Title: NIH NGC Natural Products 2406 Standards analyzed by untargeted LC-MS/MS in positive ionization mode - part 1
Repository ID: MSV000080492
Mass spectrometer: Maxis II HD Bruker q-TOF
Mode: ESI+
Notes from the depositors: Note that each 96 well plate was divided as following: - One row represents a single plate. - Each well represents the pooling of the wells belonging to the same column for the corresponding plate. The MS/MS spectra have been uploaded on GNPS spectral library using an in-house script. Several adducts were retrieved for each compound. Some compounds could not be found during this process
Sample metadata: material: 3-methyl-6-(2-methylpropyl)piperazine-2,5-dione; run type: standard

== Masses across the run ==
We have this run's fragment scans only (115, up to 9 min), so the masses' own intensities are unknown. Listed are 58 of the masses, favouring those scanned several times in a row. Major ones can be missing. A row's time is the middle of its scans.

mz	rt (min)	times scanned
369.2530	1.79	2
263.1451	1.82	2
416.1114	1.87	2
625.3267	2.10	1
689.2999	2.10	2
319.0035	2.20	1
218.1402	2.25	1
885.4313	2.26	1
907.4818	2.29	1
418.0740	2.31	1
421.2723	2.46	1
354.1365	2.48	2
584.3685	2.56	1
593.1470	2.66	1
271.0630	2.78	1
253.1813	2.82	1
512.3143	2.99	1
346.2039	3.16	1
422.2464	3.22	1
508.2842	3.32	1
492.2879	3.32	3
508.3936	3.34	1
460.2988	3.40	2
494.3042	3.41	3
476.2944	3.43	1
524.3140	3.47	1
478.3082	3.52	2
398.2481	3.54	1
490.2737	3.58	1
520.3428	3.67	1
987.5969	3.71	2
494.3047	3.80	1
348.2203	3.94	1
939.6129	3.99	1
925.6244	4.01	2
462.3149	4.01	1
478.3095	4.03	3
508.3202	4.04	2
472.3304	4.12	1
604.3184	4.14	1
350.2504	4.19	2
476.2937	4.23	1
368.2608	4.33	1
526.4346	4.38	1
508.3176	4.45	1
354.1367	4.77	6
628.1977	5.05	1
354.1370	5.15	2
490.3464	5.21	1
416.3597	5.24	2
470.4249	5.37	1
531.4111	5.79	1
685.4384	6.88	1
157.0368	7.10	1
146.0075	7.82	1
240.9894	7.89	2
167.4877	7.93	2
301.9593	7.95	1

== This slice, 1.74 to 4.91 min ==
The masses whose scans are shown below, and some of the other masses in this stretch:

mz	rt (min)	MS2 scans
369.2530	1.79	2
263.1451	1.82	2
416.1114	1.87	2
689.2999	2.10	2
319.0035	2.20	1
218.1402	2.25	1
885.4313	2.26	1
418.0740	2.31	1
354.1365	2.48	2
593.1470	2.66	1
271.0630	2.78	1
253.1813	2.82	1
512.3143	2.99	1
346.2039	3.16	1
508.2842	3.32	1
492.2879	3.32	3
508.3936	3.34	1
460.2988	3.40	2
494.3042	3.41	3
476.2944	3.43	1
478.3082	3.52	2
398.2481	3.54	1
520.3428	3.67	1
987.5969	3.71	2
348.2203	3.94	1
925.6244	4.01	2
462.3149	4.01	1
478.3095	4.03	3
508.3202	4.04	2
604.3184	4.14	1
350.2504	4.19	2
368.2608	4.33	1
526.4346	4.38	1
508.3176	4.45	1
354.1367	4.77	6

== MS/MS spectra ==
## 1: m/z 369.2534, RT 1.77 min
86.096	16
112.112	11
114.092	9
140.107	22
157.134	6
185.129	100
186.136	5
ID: The ion is C18H33N4O4+. Likely class: Carboxylic acids and derivatives.
Annotated peaks:
- 185.129 C9H17N2O2+ (C9H16N2O2 lost)
- 157.134 C8H17N2O+
- 140.107 C8H14NO+
- 114.092 C6H12NO+
- 112.112 C7H14N+
- 86.096 C5H12N+

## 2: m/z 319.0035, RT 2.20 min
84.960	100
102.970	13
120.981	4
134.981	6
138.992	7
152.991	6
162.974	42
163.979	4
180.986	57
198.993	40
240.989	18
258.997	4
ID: Reads as inorganic or metal-containing ion.

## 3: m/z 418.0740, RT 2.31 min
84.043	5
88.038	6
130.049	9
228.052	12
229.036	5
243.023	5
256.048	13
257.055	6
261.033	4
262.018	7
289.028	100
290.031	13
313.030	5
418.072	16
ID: [M+H]+ of C18H15N3O7S; best candidate, uncertain: Grixazone b, CC(=O)NC(CSc1c2nc3cc(C(=O)O)ccc3oc-2cc(=O)c1N)C(=O)O.
Structure candidates for C18H15N3O7S [M+H]+, most likely first:
- Grixazone b, CC(=O)NC(CSc1c2nc3cc(C(=O)O)ccc3oc-2cc(=O)c1N)C(=O)O 0.53
- other 0.47
Annotated peaks:
- 418.072 precursor
- 313.030 C15H9N2O4S+ (C3H7NO3 lost)
- 289.028 C13H9N2O4S+ (C5H7NO3 lost)
- 262.018 C12H8NO4S+ (C6H8N2O3 lost)
- 261.033 C12H9N2O3S+ (C6H7NO4 lost)
- 257.055 C13H9N2O4+ (C5H7NO3S lost)
- 130.049 C5H8NO3+
- 88.038 C3H6NO2+
- 84.043 C4H6NO+

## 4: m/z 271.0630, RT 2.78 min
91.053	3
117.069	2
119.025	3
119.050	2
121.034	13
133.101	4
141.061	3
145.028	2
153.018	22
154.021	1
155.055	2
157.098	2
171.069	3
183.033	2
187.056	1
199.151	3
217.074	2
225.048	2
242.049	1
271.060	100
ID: Ion formula probably C15H11O5+. This scan alone may not settle the call.

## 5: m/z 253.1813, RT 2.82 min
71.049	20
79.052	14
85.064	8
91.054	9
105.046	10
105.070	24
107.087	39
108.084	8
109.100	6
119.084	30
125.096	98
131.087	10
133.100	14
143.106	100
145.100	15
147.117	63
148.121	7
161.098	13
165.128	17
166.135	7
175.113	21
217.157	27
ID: C15H25O3+; most likely C15H24O3 as [M+H]+. No structure assigned.
Annotated peaks:
- 217.157 C15H21O+ (2 H2O lost)
- 175.113 C12H15O+
- 165.128 C11H17O+ (C4H8O2 lost)
- 147.117 C11H15+ (C4H10O3 lost)
- 143.106 C8H15O2+ (C7H10O lost)
- 133.100 C10H13+ (C5H12O3 lost)
- 131.087 C10H11+
- 125.096 C8H13O+ (C7H12O2 lost)
- 119.084 C9H11+ (C6H14O3 lost)
- 109.100 C8H13+ (C7H12O3 lost)
- 107.087 C8H11+ (C7H14O3 lost)
- 105.070 C8H9+ (C7H16O3 lost)
- 91.054 C7H7+ (C8H18O3 lost)
- 85.064 C5H9O+ (C10H16O2 lost)
- 79.052 C6H7+ (C9H18O3 lost)
- 71.049 C4H7O+ (C11H18O2 lost)

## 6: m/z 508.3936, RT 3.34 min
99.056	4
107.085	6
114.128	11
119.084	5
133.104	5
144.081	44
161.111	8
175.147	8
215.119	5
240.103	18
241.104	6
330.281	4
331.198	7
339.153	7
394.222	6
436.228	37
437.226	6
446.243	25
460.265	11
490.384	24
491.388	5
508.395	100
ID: Ion formula probably C32H50N3O2+. This scan alone may not settle the call.

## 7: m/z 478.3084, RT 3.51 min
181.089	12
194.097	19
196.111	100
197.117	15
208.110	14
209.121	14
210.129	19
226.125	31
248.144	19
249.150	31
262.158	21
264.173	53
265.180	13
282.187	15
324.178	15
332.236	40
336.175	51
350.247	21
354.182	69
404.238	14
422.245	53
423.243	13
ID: C29H40N3O3+; most likely C29H39N3O3 as [M+H]+. No structure assigned.
Annotated peaks:
- 422.245 C25H32N3O3+ (C4H8 lost)
- 404.238 C25H30N3O2+ (C4H10O lost)
- 354.182 C20H24N3O3+ (C9H16 lost)
- 336.175 C20H22N3O2+ (C9H18O lost)
- 282.187 C19H24NO+ (C10H16N2O2 lost)
- 265.180 C16H25O3+
- 249.150 C15H21O3+
- 248.144 C18H18N+
- 226.125 C15H16NO+
- 210.129 C15H16N+
- 196.111 C14H14N+
- 194.097 C14H12N+

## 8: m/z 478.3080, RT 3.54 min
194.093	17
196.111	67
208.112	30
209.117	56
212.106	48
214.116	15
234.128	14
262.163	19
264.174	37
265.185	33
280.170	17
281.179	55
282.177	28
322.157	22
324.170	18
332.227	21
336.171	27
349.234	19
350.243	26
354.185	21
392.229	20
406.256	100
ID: C29H40N3O3+; most likely C29H39N3O3 as [M+H]+. No structure assigned. This scan alone may not settle the call.
Annotated peaks:
- 392.229 C24H30N3O2+ (C5H10O lost)
- 354.185 C20H24N3O3+ (C9H16 lost)
- 350.243 C19H32N3O3+ (C10H8 lost)
- 336.171 C20H22N3O2+ (C9H18O lost)
- 324.170 C19H22N3O2+ (C10H18O lost)
- 322.157 C19H20N3O2+ (C10H20O lost)
- 280.170 C19H22NO+ (C10H18N2O2 lost)
- 264.174 C19H22N+
- 234.128 C17H16N+
- 214.116 C9H16N3O3+
- 212.106 C14H14NO+
- 209.117 C12H17O3+
- 208.112 C15H14N+
- 196.111 C14H14N+
- 194.093 C9H12N3O2+

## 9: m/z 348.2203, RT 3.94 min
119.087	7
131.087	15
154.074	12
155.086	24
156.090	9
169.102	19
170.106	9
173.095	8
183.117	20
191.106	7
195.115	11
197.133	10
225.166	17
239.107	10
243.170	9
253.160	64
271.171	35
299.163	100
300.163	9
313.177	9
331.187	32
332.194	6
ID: Ion formula probably C20H30NO4+.
Annotated peaks:
- 331.187 C20H27O4+ (NH3 lost)
- 313.177 C20H25O3+ (H2O + NH3 lost)
- 299.163 C19H23O3+
- 271.171 C18H23O2+ (C2H7NO2 lost)
- 253.160 C18H21O+
- 225.166 C17H21+ (C3H9NO4 lost)
- 197.133 C15H17+ (C5H13NO4 lost)
- 191.106 C12H15O2+ (C8H15NO2 lost)
- 183.117 C14H15+ (C6H15NO4 lost)
- 173.095 C12H13O+ (C8H17NO3 lost)
- 169.102 C13H13+ (C7H17NO4 lost)
- 155.086 C12H11+ (C8H19NO4 lost)
- 131.087 C10H11+
- 119.087 C9H11+

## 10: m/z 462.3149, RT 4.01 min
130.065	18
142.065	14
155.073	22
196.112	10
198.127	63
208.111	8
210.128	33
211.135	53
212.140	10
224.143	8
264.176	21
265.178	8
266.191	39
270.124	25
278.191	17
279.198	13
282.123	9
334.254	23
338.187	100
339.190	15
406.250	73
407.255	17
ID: [M+H]+ of C29H39N3O2, probably echinulin, C=CC(C)(C)c1[nH]c2c(CC=C(C)C)cc(CC=C(C)C)cc2c1CC1N=C(O)C(C)N=C1O.
Structure candidates for C29H39N3O2 [M+H]+, most likely first:
- echinulin, C=CC(C)(C)c1[nH]c2c(CC=C(C)C)cc(CC=C(C)C)cc2c1CC1N=C(O)C(C)N=C1O 0.83
- C=CC(C)(C)c1[nH]c2cc(CC=C(C)C)c(CC=C(C)C)cc2c1CC1NC(=O)C(C)NC1=O 0.04
- other 0.13
Annotated peaks:
- 406.250 C25H32N3O2+ (C4H8 lost)
- 338.187 C20H24N3O2+ (C9H16 lost)
- 334.254 C24H32N+ (C5H8N2O2 lost)
- 282.123 C16H16N3O2+ (C13H24 lost)
- 278.191 C20H24N+ (C9H16N2O2 lost)
- 270.124 C15H16N3O2+ (C14H24 lost)
- 266.191 C19H24N+ (C10H16N2O2 lost)
- 264.176 C19H22N+ (C10H18N2O2 lost)
- 224.143 C16H18N+
- 210.128 C15H16N+
- 208.111 C15H14N+
- 198.127 C14H16N+
- 196.112 C14H14N+
- 142.065 C10H8N+
- 130.065 C9H8N+ indolylmethyl (quinolinium)

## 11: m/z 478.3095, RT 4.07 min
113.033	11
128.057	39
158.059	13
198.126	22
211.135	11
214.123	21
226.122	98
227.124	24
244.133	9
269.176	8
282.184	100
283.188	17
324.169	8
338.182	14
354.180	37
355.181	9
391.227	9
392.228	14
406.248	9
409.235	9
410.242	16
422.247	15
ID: C29H40N3O3+; most likely C29H39N3O3 as [M+H]+. No structure assigned.
Structure candidates for C29H39N3O3 [M+H]+, most likely first:
- C=CC(C)(C)c1[nH]c2c(CC=C(C)C)c(CC=C(C)C)ccc2c1C(O)C1NC(=O)C(C)NC1=O 0.06
- 29-hydroxyechinulin, C=CC(C)(C)c1[nH]c2c(CC=C(C)CO)cc(CC=C(C)C)cc2c1CC1NC(=O)C(C)NC1=O 0.04
- other 0.90
Annotated peaks:
- 422.247 C25H32N3O3+ (C4H8 lost)
- 410.242 C24H32N3O3+ (C5H8 lost)
- 406.248 C25H32N3O2+ (C4H8O lost)
- 391.227 C26H31O3+ (C3H9N3 lost)
- 354.180 C20H24N3O3+ (C9H16 lost)
- 324.169 C19H22N3O2+ (C10H18O lost)
- 244.133 C15H18NO2+
- 226.122 C15H16NO+
- 214.123 C14H16NO+
- 211.135 C12H19O3+
- 198.126 C14H16N+
- 158.059 C10H8NO+
- 113.033 C4H5N2O2+

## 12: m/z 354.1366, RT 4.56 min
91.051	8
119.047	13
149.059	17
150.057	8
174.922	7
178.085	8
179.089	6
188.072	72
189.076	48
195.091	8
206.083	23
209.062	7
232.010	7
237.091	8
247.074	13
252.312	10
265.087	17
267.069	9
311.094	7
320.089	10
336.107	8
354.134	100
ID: The ion is C20H20NO5+.
Annotated peaks:
- 354.134 precursor
- 320.089 C19H14NO4+
- 311.094 C18H15O5+ (C2H5N lost)
- 265.087 C17H13O3+ (C3H7NO2 lost)
- 247.074 C17H11O2+ (C3H9NO3 lost)
- 237.091 C16H13O2+ (C4H7NO3 lost)
- 209.062 C14H9O2+ (C6H11NO3 lost)
- 206.083 C11H12NO3+ (C9H8O2 lost)
- 189.076 C8H13O5+ (C12H7N lost)
- 188.072 C11H10NO2+ (C9H10O3 lost)
- 178.085 C10H12NO2+ (C10H8O3 lost)
- 149.059 C9H9O2+
- 119.047 C8H7O+

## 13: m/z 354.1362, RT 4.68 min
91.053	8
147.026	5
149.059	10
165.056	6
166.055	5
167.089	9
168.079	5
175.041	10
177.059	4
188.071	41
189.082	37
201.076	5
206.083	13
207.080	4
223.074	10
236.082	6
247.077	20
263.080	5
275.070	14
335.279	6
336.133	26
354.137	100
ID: The ion is C20H20NO5+.
Annotated peaks:
- 354.137 precursor
- 275.070 C18H11O3+
- 247.077 C17H11O2+ (C3H9NO3 lost)
- 223.074 C15H11O2+ (C5H9NO3 lost)
- 207.080 C15H11O+ (C5H9NO4 lost)
- 206.083 C11H12NO3+ (C9H8O2 lost)
- 201.076 C9H13O5+ (C11H7N lost)
- 188.071 C11H10NO2+ (C9H10O3 lost)
- 175.041 C10H7O3+ (C10H13NO2 lost)
- 168.079 C12H10N+ (C8H10O5 lost)
- 165.056 C9H9O3+ (C11H11NO2 lost)
- 149.059 C9H9O2+
- 91.053 C7H7+

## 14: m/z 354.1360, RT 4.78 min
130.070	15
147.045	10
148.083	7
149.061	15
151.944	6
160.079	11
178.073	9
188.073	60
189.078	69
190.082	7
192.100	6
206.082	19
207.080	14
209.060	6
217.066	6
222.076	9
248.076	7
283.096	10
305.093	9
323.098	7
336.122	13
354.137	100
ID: The ion is C20H20NO5+.
Annotated peaks:
- 354.137 precursor
- 336.122 C20H18NO4+ (H2O lost)
- 283.096 C17H15O4+ (C3H5NO lost)
- 222.076 C11H12NO4+ (C9H8O lost)
- 217.066 C16H9O+ (C4H11NO4 lost)
- 209.060 C14H9O2+ (C6H11NO3 lost)
- 207.080 C15H11O+ (C5H9NO4 lost)
- 206.082 C11H12NO3+ (C9H8O2 lost)
- 192.100 C11H14NO2+ (C9H6O3 lost)
- 189.078 C8H13O5+ (C12H7N lost)
- 188.073 C11H10NO2+ (C9H10O3 lost)
- 178.073 C6H12NO5+ (C14H8 lost)
- 149.061 C9H9O2+
- 147.045 C9H7O2+

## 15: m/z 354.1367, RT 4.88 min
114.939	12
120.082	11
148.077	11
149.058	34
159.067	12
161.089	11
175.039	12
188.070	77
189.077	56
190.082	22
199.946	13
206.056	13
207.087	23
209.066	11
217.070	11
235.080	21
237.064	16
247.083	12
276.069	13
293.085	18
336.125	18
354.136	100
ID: Ion formula probably C20H20NO5+.
Annotated peaks:
- 354.136 precursor
- 336.125 C20H18NO4+ (H2O lost)
- 189.077 C8H13O5+ (C12H7N lost)
- 188.070 C11H10NO2+ (C9H10O3 lost)
- 175.039 C10H7O3+ (C10H13NO2 lost)
- 159.067 C7H11O4+ (C13H9NO lost)
- 149.058 C9H9O2+
- 148.077 C9H10NO+
- 120.082 C8H10N+

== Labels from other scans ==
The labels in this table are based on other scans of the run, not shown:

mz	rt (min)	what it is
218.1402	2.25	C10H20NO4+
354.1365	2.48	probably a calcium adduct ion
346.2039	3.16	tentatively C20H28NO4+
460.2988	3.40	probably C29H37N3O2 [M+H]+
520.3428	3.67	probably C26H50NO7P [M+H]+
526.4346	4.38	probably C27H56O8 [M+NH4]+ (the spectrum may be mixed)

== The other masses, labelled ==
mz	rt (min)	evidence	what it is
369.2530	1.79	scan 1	C18H33N4O4+
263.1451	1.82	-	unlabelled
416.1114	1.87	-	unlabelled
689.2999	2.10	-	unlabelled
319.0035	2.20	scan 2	probably an inorganic or metal-containing ion
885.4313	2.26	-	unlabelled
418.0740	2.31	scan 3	tentatively Grixazone b, C18H15N3O7S [M+H]+
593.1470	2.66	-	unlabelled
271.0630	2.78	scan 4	tentatively C15H11O5+
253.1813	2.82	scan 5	probably C15H24O3 [M+H]+
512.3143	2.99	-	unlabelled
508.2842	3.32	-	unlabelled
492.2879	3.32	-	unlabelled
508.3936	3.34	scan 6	tentatively C32H50N3O2+
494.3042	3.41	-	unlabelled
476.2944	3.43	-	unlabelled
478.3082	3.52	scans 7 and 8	probably C29H39N3O3 [M+H]+
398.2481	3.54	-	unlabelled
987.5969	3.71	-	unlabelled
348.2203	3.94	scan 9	tentatively C20H30NO4+
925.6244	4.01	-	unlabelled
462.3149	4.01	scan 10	likely echinulin, C29H39N3O2 [M+H]+
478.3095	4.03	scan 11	probably C29H39N3O3 [M+H]+
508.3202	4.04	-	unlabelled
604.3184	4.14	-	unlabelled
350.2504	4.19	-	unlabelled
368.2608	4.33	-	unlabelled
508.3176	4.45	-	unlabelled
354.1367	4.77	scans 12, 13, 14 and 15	C20H20NO5+